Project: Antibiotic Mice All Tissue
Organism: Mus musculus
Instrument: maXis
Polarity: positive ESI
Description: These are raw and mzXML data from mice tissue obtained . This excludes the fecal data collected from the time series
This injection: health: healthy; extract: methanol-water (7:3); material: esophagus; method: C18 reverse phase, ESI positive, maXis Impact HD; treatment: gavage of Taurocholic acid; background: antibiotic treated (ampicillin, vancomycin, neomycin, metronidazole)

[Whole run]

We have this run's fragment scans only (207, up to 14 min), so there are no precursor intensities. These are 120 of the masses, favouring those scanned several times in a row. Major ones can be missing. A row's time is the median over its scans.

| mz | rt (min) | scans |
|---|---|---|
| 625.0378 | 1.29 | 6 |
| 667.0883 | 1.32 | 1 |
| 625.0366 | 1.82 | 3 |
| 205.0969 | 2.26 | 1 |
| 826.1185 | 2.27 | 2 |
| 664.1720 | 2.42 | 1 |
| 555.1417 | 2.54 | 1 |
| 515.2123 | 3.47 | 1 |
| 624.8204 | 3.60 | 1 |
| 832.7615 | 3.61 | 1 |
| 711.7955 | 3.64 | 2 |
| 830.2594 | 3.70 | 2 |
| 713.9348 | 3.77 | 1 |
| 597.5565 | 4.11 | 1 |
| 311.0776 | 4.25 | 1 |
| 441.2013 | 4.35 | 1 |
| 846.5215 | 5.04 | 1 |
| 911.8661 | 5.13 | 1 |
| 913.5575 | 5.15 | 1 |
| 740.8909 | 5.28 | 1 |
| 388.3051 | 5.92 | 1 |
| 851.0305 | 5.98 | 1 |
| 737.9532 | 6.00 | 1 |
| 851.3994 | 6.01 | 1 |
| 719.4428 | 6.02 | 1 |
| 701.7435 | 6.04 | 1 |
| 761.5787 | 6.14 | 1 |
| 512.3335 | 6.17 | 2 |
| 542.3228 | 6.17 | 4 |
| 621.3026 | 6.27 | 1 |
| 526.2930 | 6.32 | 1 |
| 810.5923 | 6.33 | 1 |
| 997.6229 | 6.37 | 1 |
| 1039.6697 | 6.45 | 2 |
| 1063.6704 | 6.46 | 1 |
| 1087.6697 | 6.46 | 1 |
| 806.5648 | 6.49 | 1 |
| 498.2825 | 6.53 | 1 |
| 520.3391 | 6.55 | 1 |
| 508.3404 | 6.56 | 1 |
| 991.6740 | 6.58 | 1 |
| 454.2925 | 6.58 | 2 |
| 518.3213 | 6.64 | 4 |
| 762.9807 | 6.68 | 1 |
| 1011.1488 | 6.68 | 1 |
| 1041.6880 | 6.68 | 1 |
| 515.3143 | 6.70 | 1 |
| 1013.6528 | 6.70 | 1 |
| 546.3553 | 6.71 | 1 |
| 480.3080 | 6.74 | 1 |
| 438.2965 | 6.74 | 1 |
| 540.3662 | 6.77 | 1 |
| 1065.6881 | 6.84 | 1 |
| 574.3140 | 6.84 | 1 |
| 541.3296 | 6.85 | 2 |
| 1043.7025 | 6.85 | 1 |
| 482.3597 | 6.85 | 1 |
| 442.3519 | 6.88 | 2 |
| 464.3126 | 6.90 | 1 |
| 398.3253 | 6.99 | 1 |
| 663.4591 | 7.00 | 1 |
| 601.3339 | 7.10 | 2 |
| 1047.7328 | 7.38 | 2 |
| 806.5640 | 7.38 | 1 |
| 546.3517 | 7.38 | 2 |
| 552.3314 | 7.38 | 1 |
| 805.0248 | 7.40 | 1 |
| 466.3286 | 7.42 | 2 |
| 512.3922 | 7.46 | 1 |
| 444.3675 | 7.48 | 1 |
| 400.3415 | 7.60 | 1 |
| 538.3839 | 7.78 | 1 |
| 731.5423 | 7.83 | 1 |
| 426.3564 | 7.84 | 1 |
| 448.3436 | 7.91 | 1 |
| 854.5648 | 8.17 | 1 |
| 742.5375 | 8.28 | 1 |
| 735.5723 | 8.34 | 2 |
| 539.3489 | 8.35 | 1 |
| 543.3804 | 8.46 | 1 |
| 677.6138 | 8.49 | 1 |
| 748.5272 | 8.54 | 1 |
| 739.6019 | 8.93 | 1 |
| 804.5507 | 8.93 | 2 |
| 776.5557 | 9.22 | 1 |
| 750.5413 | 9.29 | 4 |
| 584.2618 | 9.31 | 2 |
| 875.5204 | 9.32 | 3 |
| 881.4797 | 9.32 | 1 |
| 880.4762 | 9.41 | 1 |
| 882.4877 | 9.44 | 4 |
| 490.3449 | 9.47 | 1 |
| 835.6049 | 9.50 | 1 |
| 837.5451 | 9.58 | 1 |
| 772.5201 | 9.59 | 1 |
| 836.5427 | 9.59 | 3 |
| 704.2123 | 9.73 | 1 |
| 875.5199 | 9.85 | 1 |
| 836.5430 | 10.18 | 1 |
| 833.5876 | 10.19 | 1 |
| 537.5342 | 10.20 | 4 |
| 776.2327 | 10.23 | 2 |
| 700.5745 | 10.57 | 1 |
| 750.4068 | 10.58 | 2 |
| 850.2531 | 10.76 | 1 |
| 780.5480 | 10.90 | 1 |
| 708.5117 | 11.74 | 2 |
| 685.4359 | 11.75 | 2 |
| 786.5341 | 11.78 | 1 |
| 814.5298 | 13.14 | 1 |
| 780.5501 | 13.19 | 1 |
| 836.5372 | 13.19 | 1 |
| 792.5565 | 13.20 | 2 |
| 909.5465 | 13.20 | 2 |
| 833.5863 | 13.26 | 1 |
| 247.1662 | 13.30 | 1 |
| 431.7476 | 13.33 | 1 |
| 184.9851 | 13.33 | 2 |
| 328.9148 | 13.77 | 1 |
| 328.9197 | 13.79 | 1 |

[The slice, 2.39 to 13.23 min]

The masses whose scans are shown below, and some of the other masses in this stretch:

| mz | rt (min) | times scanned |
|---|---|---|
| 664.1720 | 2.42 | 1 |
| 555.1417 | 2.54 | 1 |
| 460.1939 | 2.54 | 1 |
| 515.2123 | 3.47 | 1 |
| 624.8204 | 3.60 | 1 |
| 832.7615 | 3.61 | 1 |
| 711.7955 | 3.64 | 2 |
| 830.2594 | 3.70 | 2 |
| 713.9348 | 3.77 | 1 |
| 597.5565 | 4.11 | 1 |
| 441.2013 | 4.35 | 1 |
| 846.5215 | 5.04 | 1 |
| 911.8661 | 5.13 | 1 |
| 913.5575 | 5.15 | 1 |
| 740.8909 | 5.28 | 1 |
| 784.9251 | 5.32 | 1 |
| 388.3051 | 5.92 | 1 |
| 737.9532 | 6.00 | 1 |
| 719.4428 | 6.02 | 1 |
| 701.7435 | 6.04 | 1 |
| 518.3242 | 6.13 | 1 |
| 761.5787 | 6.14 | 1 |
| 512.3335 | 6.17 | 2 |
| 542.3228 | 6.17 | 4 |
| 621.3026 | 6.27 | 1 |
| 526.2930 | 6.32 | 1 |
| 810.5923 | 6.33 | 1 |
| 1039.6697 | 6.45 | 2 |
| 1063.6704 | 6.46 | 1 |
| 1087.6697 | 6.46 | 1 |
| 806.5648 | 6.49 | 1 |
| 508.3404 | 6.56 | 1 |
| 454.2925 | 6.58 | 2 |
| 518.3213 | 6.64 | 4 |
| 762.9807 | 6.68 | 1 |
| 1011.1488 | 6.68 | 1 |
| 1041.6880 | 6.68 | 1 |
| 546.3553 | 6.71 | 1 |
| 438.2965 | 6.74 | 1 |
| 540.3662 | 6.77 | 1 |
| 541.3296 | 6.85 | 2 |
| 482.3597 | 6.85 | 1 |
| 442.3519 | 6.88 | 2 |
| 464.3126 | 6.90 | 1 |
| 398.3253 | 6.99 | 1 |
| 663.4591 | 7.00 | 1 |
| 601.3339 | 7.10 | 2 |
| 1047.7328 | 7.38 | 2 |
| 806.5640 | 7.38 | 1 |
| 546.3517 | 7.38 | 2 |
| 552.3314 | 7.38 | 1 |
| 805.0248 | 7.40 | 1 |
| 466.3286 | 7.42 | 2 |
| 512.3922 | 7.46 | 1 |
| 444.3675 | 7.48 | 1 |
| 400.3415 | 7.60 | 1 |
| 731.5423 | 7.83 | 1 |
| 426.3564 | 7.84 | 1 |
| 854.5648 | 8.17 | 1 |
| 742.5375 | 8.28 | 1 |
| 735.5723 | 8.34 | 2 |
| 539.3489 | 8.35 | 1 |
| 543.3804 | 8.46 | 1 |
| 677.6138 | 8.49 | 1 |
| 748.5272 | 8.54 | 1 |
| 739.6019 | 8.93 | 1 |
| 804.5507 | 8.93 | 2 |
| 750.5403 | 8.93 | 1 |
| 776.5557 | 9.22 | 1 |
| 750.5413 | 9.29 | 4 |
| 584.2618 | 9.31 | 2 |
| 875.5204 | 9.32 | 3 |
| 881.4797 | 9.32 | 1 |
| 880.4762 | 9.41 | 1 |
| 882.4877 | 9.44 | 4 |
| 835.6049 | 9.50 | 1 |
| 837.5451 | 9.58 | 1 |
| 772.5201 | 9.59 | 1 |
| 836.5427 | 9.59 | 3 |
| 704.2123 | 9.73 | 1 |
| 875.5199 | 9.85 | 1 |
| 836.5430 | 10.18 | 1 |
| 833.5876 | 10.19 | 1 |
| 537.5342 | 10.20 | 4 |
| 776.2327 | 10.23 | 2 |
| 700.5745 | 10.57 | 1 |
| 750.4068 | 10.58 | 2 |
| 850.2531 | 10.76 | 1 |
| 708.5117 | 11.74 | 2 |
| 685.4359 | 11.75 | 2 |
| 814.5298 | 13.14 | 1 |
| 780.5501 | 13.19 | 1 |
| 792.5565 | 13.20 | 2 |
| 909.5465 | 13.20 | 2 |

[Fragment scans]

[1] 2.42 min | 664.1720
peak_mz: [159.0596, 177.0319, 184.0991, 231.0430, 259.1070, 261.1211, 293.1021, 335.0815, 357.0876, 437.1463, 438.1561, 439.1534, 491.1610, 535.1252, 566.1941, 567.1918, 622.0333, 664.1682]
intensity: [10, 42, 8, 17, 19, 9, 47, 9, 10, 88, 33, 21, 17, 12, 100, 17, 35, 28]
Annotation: Neutral losses: H3PO4 to 566.1941, C5H7NO3 to 535.1252.

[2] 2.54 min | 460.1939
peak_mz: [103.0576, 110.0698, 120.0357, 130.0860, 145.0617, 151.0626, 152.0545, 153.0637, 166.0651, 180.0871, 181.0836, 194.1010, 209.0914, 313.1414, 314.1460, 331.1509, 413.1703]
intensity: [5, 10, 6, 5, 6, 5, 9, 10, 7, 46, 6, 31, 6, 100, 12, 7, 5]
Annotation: 5-methyltetrahydrofolic acid, CN1c2c(nc(N)[nH]c2=O)NCC1CNc1ccc(C(=O)NC(CCC(=O)O)C(=O)O)cc1; C20H25N7O6, [M+H]+. No standard was run. Estimated probability 0.92. Likely class: Pteridines and derivatives.
Peak formulas, by exact mass: 110.0698 = C5H8N3+ | 130.0860 = C6H12NO2+ | 166.0651 = C12H8N+ | 180.0871 = C7H10N5O+ from *C1CNc2nc(N)[nH]c(=O)c2N1C | 209.0914 = C10H13N2O3+
Ranked candidates for C20H25N7O6 [M+H]+: 5-methyltetrahydrofolic acid, CN1c2c(nc(N)[nH]c2=O)NCC1CNc1ccc(C(=O)NC(CCC(=O)O)C(=O)O)cc1 92% | something else 8%

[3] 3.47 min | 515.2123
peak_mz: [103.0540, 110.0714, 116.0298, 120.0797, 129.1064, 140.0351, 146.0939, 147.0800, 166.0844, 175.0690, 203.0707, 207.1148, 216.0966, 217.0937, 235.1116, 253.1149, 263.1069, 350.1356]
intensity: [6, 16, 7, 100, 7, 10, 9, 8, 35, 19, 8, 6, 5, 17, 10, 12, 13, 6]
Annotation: Tentative composition C25H31N4O8+. Estimated probability 0.56.
Peak formulas, by exact mass: 103.0540 = C8H7+ | 110.0714 = C5H8N3+ | 120.0797 = C8H10N+ | 147.0800 = C10H11O+ | 166.0844 = C9H12NO2+ | 175.0690 = C6H11N2O4+ | 207.1148 = C16H15+ | 216.0966 = C8H14N3O4+ | 235.1116 = C17H15O+ | 253.1149 = C12H17N2O4+ | 263.1069 = C18H15O2+ | 350.1356 = C21H20NO4+
Ranked candidates for C25H30N4O8 [M+H]+: NC(CO)C(=O)NC(Cc1ccccc1)C(=O)NC(Cc1ccccc1)C(=O)NC(CC(=O)O)C(=O)O 7% | NC(Cc1ccccc1)C(=O)NC(CC(=O)O)C(=O)NC(CO)C(=O)NC(Cc1ccccc1)C(=O)O (in silico) 4% | something else 89%

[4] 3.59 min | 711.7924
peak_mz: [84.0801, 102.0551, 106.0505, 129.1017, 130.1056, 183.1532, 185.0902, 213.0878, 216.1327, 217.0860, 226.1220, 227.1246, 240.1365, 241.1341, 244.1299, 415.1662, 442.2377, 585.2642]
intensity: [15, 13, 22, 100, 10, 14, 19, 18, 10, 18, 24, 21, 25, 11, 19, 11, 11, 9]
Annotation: Fragments with one fitting formula: 102.0551 C4H8NO2+, 84.0801 C5H10N+.

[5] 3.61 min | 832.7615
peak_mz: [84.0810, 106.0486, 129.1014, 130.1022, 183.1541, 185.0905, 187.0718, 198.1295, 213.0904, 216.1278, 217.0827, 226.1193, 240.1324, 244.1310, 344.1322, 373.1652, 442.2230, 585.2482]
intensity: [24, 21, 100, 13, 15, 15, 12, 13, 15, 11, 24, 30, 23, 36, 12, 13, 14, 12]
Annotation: Fragments with one fitting formula: 106.0486 C3H8NO3+, 84.0810 C5H10N+. Often a marker: 84.0810 (lysine or pipecolate immonium); isomers are possible.

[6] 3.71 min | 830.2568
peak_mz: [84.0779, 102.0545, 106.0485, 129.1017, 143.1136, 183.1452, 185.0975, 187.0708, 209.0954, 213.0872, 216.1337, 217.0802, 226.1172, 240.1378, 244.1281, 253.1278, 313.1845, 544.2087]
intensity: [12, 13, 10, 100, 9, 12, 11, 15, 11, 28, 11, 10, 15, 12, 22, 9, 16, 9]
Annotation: Fragments with one fitting formula: 106.0485 C3H8NO3+, 102.0545 C4H8NO2+.

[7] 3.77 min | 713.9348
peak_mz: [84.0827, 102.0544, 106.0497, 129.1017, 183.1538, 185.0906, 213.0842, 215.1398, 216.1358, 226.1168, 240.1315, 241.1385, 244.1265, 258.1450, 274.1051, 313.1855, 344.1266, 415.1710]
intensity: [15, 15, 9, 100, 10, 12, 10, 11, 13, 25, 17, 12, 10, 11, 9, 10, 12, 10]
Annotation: Fragments with one fitting formula: 106.0497 C3H8NO3+, 102.0544 C4H8NO2+.

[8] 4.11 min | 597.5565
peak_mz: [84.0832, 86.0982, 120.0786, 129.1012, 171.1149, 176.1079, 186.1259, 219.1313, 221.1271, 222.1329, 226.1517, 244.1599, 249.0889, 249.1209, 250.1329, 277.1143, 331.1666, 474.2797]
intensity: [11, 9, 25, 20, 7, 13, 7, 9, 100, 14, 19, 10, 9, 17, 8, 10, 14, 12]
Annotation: Tentative formulas, best first: C36H73N2O4+ 0.23.

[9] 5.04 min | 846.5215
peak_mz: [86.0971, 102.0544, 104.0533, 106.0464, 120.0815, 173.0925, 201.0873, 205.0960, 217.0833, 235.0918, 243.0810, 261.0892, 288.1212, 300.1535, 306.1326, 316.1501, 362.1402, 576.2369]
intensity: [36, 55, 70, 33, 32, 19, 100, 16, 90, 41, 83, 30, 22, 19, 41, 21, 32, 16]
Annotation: Fragments with one fitting formula: 102.0544 C4H8NO2+, 86.0971 C5H12N+. Often a marker: 86.0971 (leucine or isoleucine immonium); isomers are possible.

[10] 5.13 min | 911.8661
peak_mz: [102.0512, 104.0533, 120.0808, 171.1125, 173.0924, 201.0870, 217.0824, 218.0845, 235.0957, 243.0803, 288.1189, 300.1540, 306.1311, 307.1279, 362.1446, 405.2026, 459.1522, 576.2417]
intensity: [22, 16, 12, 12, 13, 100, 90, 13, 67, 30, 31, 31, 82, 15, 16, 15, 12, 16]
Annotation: Fragments with one fitting formula: 120.0808 C8H10N+.

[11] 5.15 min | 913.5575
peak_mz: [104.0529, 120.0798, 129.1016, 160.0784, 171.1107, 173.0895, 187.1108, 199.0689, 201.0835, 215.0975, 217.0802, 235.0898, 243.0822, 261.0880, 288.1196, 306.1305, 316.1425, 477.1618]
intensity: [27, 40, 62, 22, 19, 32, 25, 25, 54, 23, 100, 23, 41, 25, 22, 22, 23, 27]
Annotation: Fragments with one fitting formula: 120.0798 C8H10N+. Often a marker: 120.0798 (phenylalanine immonium); isomers are possible.

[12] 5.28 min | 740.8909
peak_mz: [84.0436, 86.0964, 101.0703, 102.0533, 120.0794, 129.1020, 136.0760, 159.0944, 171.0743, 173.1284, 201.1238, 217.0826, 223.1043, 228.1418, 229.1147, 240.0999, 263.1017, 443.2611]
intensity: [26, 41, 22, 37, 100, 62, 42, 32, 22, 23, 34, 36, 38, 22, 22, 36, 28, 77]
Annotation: Fragments with one fitting formula: 136.0760 C8H10NO+, 129.1020 C6H13N2O+, 102.0533 C4H8NO2+, 101.0703 C4H9N2O+, 86.0964 C5H12N+, 84.0436 C4H6NO+. Often a marker: 136.0760 (tyrosine immonium), 86.0964 (leucine or isoleucine immonium), 84.0436 (glutamate or glutamine fragment); isomers are possible.

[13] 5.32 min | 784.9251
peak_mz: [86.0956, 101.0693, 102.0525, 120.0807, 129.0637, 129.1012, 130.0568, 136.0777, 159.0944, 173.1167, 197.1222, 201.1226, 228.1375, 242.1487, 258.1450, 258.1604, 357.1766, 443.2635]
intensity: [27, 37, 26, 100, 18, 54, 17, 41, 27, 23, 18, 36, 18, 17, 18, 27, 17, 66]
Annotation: Fragments with one fitting formula: 120.0807 C8H10N+, 101.0693 C4H9N2O+, 86.0956 C5H12N+. Often a marker: 120.0807 (phenylalanine immonium); isomers are possible.

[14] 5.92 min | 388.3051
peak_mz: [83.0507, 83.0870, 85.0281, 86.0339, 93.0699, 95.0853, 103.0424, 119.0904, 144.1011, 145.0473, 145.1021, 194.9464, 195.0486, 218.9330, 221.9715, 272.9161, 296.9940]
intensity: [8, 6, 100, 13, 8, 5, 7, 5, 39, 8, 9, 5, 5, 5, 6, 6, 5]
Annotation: Level 3: CAR 14:0;O | C21H41NO5 | [M+H]+. Only the carbons, unsaturation and extra oxygens of the chain are known.
Peak formulas, by exact mass: 85.0281 = C4H5O2+ | 93.0699 = C7H9+ | 95.0853 = C7H11+ | 144.1011 = C7H14NO2+

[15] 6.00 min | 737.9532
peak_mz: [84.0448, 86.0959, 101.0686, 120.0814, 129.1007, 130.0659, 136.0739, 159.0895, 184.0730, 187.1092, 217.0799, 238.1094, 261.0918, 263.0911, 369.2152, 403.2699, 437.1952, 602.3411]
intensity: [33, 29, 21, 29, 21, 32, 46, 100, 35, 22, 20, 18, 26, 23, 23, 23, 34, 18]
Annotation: Fragments with one fitting formula: 86.0959 C5H12N+, 84.0448 C4H6NO+. Often a marker: 84.0448 (glutamate or glutamine fragment); isomers are possible.

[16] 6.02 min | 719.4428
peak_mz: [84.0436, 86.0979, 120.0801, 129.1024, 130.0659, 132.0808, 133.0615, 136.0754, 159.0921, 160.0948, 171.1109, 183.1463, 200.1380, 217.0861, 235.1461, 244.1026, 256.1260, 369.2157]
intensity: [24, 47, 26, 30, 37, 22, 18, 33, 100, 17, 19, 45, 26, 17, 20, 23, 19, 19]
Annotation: Fragments with one fitting formula: 136.0754 C8H10NO+, 132.0808 C9H10N+, 129.1024 C6H13N2O+, 120.0801 C8H10N+, 84.0436 C4H6NO+. Often a marker: 136.0754 (tyrosine immonium), 120.0801 (phenylalanine immonium), 84.0436 (glutamate or glutamine fragment); isomers are possible.

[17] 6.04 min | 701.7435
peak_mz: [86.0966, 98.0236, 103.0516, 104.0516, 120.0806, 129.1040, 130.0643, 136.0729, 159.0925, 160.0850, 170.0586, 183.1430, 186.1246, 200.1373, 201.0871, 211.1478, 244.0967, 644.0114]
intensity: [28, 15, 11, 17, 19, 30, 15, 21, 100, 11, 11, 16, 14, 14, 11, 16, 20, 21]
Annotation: Fragments with one fitting formula: 130.0643 C9H8N+, 120.0806 C8H10N+, 98.0236 C4H4NO2+, 86.0966 C5H12N+. Often a marker: 120.0806 (phenylalanine immonium); isomers are possible.

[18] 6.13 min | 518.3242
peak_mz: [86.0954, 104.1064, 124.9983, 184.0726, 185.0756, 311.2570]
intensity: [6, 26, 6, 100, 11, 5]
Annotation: [M+H]+ of LPC 18:3, C26H48NO7P (rule-based lipid annotation).
Peak formulas, by exact mass: 86.0954 = C5H12N+ | 104.1064 = C5H14NO+ | 124.9983 = C2H6O4P+ | 311.2570 = C19H35O3+

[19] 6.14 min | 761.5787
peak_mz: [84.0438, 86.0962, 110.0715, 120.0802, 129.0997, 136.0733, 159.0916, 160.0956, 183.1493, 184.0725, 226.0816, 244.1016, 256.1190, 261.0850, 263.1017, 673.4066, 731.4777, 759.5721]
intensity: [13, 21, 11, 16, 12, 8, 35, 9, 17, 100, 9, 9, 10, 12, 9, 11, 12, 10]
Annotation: Tentative composition C41H82N2O8P+.
Peak formulas, by exact mass: 84.0438 = C4H6NO+ | 86.0962 = C5H12N+ | 120.0802 = C8H10N+ | 183.1493 = C10H19N2O+ | 226.0816 = C7H17NO5P+

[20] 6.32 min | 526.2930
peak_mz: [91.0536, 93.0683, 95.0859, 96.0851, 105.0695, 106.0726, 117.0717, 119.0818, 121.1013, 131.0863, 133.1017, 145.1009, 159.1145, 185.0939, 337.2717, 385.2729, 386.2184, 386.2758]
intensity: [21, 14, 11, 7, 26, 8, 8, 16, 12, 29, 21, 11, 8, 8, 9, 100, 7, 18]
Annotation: LPE 22:6, C27H44NO7P, [M+H]+; lysophosphatidylethanolamine by its class-specific fragments. The chain is known only by its carbons and double bonds.
Peak formulas, by exact mass: 91.0536 = C7H7+ | 93.0683 = C7H9+ | 95.0859 = C7H11+ | 105.0695 = C8H9+ | 121.1013 = C9H13+ | 145.1009 = C11H13+ | 337.2717 = C21H37O3+ | 385.2729 = C25H37O3+

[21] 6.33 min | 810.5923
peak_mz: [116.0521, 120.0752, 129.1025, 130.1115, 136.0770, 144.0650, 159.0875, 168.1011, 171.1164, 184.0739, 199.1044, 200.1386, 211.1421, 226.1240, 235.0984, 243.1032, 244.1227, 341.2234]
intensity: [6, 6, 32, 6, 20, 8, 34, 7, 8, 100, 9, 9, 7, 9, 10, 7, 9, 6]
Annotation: Fragments with one fitting formula: 171.1164 C13H15+, 144.0650 C6H10NO3+, 129.1025 C6H13N2O+.

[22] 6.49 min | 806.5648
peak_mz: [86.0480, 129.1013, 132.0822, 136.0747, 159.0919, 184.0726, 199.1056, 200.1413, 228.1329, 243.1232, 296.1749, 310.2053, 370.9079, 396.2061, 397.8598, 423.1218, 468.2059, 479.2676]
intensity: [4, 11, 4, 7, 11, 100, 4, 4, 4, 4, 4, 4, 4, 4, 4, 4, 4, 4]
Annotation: phosphatidylcholine; PC 38:6; C46H80NO8P; [M+H]+.
Peak formulas, by exact mass: 136.0747 = C8H10NO+

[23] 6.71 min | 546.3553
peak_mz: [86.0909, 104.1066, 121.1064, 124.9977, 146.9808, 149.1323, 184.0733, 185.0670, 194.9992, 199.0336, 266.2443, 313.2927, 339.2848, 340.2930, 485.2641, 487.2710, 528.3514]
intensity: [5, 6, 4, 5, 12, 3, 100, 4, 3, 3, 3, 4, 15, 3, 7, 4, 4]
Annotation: Composition C28H53NO7P+; not identified further. Estimated probability 1.00. Likely class: Glycerophospholipids.
Peak formulas, by exact mass: 104.1066 = C5H14NO+ | 339.2848 = C21H39O3+

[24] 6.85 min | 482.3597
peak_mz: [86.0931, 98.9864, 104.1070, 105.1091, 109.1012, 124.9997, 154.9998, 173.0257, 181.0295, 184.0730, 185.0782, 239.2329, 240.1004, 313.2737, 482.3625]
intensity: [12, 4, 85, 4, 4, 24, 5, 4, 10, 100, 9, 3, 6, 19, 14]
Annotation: C24H52NO6P, [M+H]+: LPC O-16:0 or an isomer (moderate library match). Branching and the place of the chain on the backbone are not determined.
Peak formulas, by exact mass: 104.1070 = C5H14NO+ | 124.9997 = C2H6O4P+ | 482.3625 = C24H53NO6P+ (precursor)

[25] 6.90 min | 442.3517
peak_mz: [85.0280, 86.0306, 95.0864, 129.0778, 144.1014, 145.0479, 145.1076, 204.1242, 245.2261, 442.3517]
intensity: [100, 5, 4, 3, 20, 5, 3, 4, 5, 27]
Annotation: Level 3: CAR 18:1;O | C25H47NO5 | [M+H]+. Only the carbons, unsaturation and extra oxygens of the chain are known.
Peak formulas, by exact mass: 85.0280 = C4H5O2+ | 144.1014 = C7H14NO2+ | 145.0479 = C6H9O4+ | 442.3517 = C25H48NO5+ (precursor)

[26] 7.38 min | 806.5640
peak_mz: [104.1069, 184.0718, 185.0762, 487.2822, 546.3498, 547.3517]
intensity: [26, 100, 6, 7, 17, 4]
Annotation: Fragments are those of a phosphatidylcholine. Mass fits PC 38:6, C46H80NO8P, as [M+H]+.
Peak formulas, by exact mass: 104.1069 = C5H14NO+ | 546.3498 = C28H53NO7P+

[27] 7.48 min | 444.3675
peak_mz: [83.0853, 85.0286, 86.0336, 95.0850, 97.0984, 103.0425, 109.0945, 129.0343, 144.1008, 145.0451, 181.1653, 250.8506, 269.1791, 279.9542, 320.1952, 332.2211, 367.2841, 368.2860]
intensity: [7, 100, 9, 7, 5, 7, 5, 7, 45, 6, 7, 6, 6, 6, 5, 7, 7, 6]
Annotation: Lipid: CAR 18:0;O (C25H49NO5, [M+H]+). Only the carbons, unsaturation and extra oxygens of the chain are known.
Peak formulas, by exact mass: 83.0853 = C6H11+ | 85.0286 = C4H5O2+ | 95.0850 = C7H11+ | 144.1008 = C7H14NO2+ | 367.2841 = C22H39O4+

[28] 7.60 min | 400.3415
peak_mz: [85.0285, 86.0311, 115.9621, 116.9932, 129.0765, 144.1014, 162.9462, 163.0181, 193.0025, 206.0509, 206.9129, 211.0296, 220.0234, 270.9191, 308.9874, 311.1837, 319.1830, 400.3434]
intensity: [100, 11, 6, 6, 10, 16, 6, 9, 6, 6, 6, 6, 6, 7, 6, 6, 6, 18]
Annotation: Composition C23H46NO4+; not identified further. Estimated probability 0.99. Likely class: Fatty Acyls.
Peak formulas, by exact mass: 85.0285 = C4H5O2+ | 144.1014 = C7H14NO2+ | 400.3434 = C23H46NO4+ (precursor)

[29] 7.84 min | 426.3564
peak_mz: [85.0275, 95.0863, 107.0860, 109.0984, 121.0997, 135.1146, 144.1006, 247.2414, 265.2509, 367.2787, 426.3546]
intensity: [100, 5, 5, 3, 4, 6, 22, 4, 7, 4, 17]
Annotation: acylcarnitine; CAR 18:1; C25H47NO4; [M+H]+.
Peak formulas, by exact mass: 85.0275 = C4H5O2+ | 107.0860 = C8H11+ | 144.1006 = C7H14NO2+ | 247.2414 = C18H31+ | 265.2509 = C18H33O+ | 426.3546 = C25H48NO4+ (precursor)

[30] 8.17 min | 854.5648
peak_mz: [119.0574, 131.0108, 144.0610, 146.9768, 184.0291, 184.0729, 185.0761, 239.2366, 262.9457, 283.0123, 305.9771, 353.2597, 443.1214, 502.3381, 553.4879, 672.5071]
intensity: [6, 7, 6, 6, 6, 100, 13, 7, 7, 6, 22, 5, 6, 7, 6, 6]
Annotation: [M+H]+ of PC 42:10, C50H80NO8P. Estimated probability 0.94.
Peak formulas, by exact mass: 239.2366 = C16H31O+ | 283.0123 = C15H8O4P+

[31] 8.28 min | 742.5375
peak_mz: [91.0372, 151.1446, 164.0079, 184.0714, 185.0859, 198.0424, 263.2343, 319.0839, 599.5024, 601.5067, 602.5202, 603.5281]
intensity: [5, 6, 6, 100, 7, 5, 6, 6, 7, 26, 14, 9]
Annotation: Composition C41H77NO8P+; not identified further. Estimated probability 0.99. Likely class: Glycerophospholipids.
Peak formulas, by exact mass: 91.0372 = C3H7O3+ | 263.2343 = C18H31O+ | 599.5024 = C39H67O4+ | 602.5202 = C35H73NO4P+ | 603.5281 = C39H71O4+

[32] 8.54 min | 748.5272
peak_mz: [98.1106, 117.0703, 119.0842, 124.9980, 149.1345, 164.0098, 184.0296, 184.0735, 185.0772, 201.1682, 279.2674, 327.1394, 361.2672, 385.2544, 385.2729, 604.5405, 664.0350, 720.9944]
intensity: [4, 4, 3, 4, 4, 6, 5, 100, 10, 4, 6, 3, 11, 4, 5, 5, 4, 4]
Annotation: Tentative composition C43H75NO7P+. Estimated probability 0.71. Likely class: Glycerophospholipids.
Peak formulas, by exact mass: 124.9980 = C2H6O4P+ | 164.0098 = C4H7NO4P+ | 279.2674 = C19H35O+ | 385.2729 = C25H37O3+ | 604.5405 = C42H70NO+

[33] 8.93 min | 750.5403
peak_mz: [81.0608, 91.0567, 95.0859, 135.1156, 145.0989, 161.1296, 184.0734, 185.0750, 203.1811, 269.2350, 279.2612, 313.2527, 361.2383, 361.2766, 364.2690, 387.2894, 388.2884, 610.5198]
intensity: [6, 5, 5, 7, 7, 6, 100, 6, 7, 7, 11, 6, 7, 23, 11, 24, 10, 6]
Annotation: Tentative composition C43H77NO7P+. Estimated probability 0.76. Likely class: Glycerophospholipids.
Peak formulas, by exact mass: 95.0859 = C7H11+ | 135.1156 = C10H15+ | 313.2527 = C22H33O+ | 361.2766 = C26H35N+•

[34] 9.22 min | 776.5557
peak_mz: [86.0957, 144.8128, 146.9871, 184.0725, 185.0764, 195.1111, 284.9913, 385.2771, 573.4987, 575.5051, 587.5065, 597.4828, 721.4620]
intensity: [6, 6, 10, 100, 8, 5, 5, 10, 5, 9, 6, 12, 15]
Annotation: Tentative composition C45H79NO7P+. Estimated probability 0.63. Likely class: Glycerophospholipids.
Peak formulas, by exact mass: 86.0957 = C5H12N+

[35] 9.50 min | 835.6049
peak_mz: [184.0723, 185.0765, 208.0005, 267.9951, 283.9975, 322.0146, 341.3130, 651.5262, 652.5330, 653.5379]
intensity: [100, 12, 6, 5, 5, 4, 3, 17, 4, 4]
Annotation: Likely the lipid PC 40:6 (C48H84NO8P, [M+H]+). What was isolated is the M+1 isotope of that ion. Estimated probability 0.77.

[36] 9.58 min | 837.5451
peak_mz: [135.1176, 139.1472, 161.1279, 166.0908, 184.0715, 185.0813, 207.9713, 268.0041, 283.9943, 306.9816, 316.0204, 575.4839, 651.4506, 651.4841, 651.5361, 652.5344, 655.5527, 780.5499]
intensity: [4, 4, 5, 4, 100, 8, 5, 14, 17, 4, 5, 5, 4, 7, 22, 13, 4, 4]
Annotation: A weak lead: PS 40:6, C46H78NO10P, [M+H]+. What was isolated is the M+1 isotope of that ion. Estimated probability 0.55.

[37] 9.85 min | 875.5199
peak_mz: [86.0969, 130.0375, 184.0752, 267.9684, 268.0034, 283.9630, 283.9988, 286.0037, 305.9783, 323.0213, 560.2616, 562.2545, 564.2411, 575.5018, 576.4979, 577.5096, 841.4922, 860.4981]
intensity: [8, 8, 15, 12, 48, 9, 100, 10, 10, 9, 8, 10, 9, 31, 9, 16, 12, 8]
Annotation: Fragments with one fitting formula: 86.0969 C5H12N+.

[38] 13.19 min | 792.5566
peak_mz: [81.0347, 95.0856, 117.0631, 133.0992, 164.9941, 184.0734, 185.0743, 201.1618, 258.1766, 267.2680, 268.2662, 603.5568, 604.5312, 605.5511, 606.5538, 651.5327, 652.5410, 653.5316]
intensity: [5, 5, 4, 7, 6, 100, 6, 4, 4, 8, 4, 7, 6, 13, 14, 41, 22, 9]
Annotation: Composition C45H79NO8P+; not identified further. Estimated probability 0.97. Likely class: Glycerophospholipids.
Peak formulas, by exact mass: 95.0856 = C7H11+ | 133.0992 = C10H13+ | 164.9941 = C4H6O5P+ | 201.1618 = C15H21+ | 267.2680 = C18H35O+ | 651.5327 = C43H71O4+ | 652.5410 = C39H75NO4P+

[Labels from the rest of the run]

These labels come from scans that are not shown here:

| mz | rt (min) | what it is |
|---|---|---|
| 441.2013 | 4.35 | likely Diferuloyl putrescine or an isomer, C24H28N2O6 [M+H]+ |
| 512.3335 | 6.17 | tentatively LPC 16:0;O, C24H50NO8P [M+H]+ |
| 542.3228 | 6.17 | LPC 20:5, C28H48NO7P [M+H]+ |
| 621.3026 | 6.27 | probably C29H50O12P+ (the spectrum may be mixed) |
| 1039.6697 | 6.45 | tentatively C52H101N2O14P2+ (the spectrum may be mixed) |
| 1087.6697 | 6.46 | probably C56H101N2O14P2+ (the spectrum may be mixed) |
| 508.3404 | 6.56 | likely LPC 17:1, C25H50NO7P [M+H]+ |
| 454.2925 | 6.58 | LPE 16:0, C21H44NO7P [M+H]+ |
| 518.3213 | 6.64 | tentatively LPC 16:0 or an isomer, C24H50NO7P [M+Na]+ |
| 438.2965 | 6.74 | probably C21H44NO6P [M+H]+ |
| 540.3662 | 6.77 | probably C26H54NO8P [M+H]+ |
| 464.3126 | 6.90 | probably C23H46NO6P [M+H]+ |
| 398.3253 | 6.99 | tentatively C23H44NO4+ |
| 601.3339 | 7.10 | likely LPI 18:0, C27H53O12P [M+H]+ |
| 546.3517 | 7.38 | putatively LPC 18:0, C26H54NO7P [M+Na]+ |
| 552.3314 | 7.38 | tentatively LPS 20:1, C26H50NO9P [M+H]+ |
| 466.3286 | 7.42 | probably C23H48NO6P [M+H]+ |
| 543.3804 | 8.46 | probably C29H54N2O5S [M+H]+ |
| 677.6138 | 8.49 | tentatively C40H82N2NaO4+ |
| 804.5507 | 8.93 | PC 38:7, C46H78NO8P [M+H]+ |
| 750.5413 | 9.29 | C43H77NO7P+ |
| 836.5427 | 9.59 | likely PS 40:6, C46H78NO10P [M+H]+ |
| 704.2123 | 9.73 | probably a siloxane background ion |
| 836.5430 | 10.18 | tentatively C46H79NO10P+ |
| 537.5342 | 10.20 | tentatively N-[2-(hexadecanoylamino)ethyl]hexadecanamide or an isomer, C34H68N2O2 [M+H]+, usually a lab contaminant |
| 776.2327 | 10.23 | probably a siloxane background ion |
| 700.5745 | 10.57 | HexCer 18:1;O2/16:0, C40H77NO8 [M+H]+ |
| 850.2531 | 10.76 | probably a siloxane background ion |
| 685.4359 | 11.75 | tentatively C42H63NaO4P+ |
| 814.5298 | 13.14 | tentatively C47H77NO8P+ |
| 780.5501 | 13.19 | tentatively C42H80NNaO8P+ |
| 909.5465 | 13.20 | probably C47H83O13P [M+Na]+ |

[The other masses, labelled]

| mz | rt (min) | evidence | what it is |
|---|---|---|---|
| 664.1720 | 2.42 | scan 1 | unassigned |
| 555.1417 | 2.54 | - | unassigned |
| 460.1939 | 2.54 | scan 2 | 5-methyltetrahydrofolic acid, C20H25N7O6 [M+H]+ |
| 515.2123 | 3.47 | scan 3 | tentatively C25H31N4O8+ |
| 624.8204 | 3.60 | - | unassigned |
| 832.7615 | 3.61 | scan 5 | unassigned |
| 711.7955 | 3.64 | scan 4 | unassigned |
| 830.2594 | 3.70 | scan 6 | unassigned |
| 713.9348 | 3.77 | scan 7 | unassigned |
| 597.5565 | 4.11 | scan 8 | unassigned |
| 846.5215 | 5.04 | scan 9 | unassigned |
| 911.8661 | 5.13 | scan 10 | unassigned |
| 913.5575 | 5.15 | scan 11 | unassigned |
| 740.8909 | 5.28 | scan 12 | unassigned |
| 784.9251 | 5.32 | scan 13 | unassigned |
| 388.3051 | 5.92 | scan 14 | CAR 14:0;O, C21H41NO5 [M+H]+ |
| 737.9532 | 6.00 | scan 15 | unassigned |
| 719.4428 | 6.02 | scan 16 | unassigned |
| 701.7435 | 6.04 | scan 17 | unassigned |
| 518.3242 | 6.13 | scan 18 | LPC 18:3, C26H48NO7P [M+H]+ |
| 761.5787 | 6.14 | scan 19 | tentatively C41H82N2O8P+ |
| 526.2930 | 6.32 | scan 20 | LPE 22:6, C27H44NO7P [M+H]+ |
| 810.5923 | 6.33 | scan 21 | unassigned |
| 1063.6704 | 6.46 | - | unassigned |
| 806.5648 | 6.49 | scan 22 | PC 38:6, C46H80NO8P [M+H]+ |
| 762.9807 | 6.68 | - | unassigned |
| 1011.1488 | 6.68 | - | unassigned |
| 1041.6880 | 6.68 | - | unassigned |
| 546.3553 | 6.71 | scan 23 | C28H53NO7P+ |
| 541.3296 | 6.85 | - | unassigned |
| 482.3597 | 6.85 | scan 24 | tentatively LPC O-16:0 or an isomer, C24H52NO6P [M+H]+ |
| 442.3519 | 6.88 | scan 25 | CAR 18:1;O, C25H47NO5 [M+H]+ |
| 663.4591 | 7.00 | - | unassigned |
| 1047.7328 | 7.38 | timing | probably [2M+H]+ of the molecule that gives 546.3517 (putatively LPC 18:0) |
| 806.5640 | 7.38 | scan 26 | PC 38:6, C46H80NO8P [M+H]+ |
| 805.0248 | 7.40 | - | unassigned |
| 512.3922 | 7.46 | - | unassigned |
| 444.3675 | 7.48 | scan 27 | CAR 18:0;O, C25H49NO5 [M+H]+ |
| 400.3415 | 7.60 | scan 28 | C23H46NO4+ |
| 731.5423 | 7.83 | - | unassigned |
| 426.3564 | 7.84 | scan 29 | CAR 18:1, C25H47NO4 [M+H]+ |
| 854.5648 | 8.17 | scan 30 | PC 42:10, C50H80NO8P [M+H]+ |
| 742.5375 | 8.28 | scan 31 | C41H77NO8P+ |
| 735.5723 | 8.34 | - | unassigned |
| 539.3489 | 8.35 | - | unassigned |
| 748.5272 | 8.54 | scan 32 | tentatively C43H75NO7P+ |
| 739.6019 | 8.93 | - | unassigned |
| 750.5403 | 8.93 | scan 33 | tentatively C43H77NO7P+ |
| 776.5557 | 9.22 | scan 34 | tentatively C45H79NO7P+ |
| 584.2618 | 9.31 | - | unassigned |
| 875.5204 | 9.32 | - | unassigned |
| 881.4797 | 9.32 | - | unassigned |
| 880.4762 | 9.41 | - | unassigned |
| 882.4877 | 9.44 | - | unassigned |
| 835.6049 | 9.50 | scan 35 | perhaps an isotope peak of C48H85NO8P+ |
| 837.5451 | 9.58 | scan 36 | perhaps an isotope peak of C46H79NO10P+ |
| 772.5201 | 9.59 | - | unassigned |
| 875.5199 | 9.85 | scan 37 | unassigned |
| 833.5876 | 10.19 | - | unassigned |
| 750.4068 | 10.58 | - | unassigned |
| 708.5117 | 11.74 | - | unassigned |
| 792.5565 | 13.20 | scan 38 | C45H79NO8P+ |

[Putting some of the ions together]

- At 7.38 min, 2 masses probably come from one molecule, putatively LPC 18:0 (C26H54NO7P): 546.3517 [M+Na]+ and 1047.7328 [2M+H]+.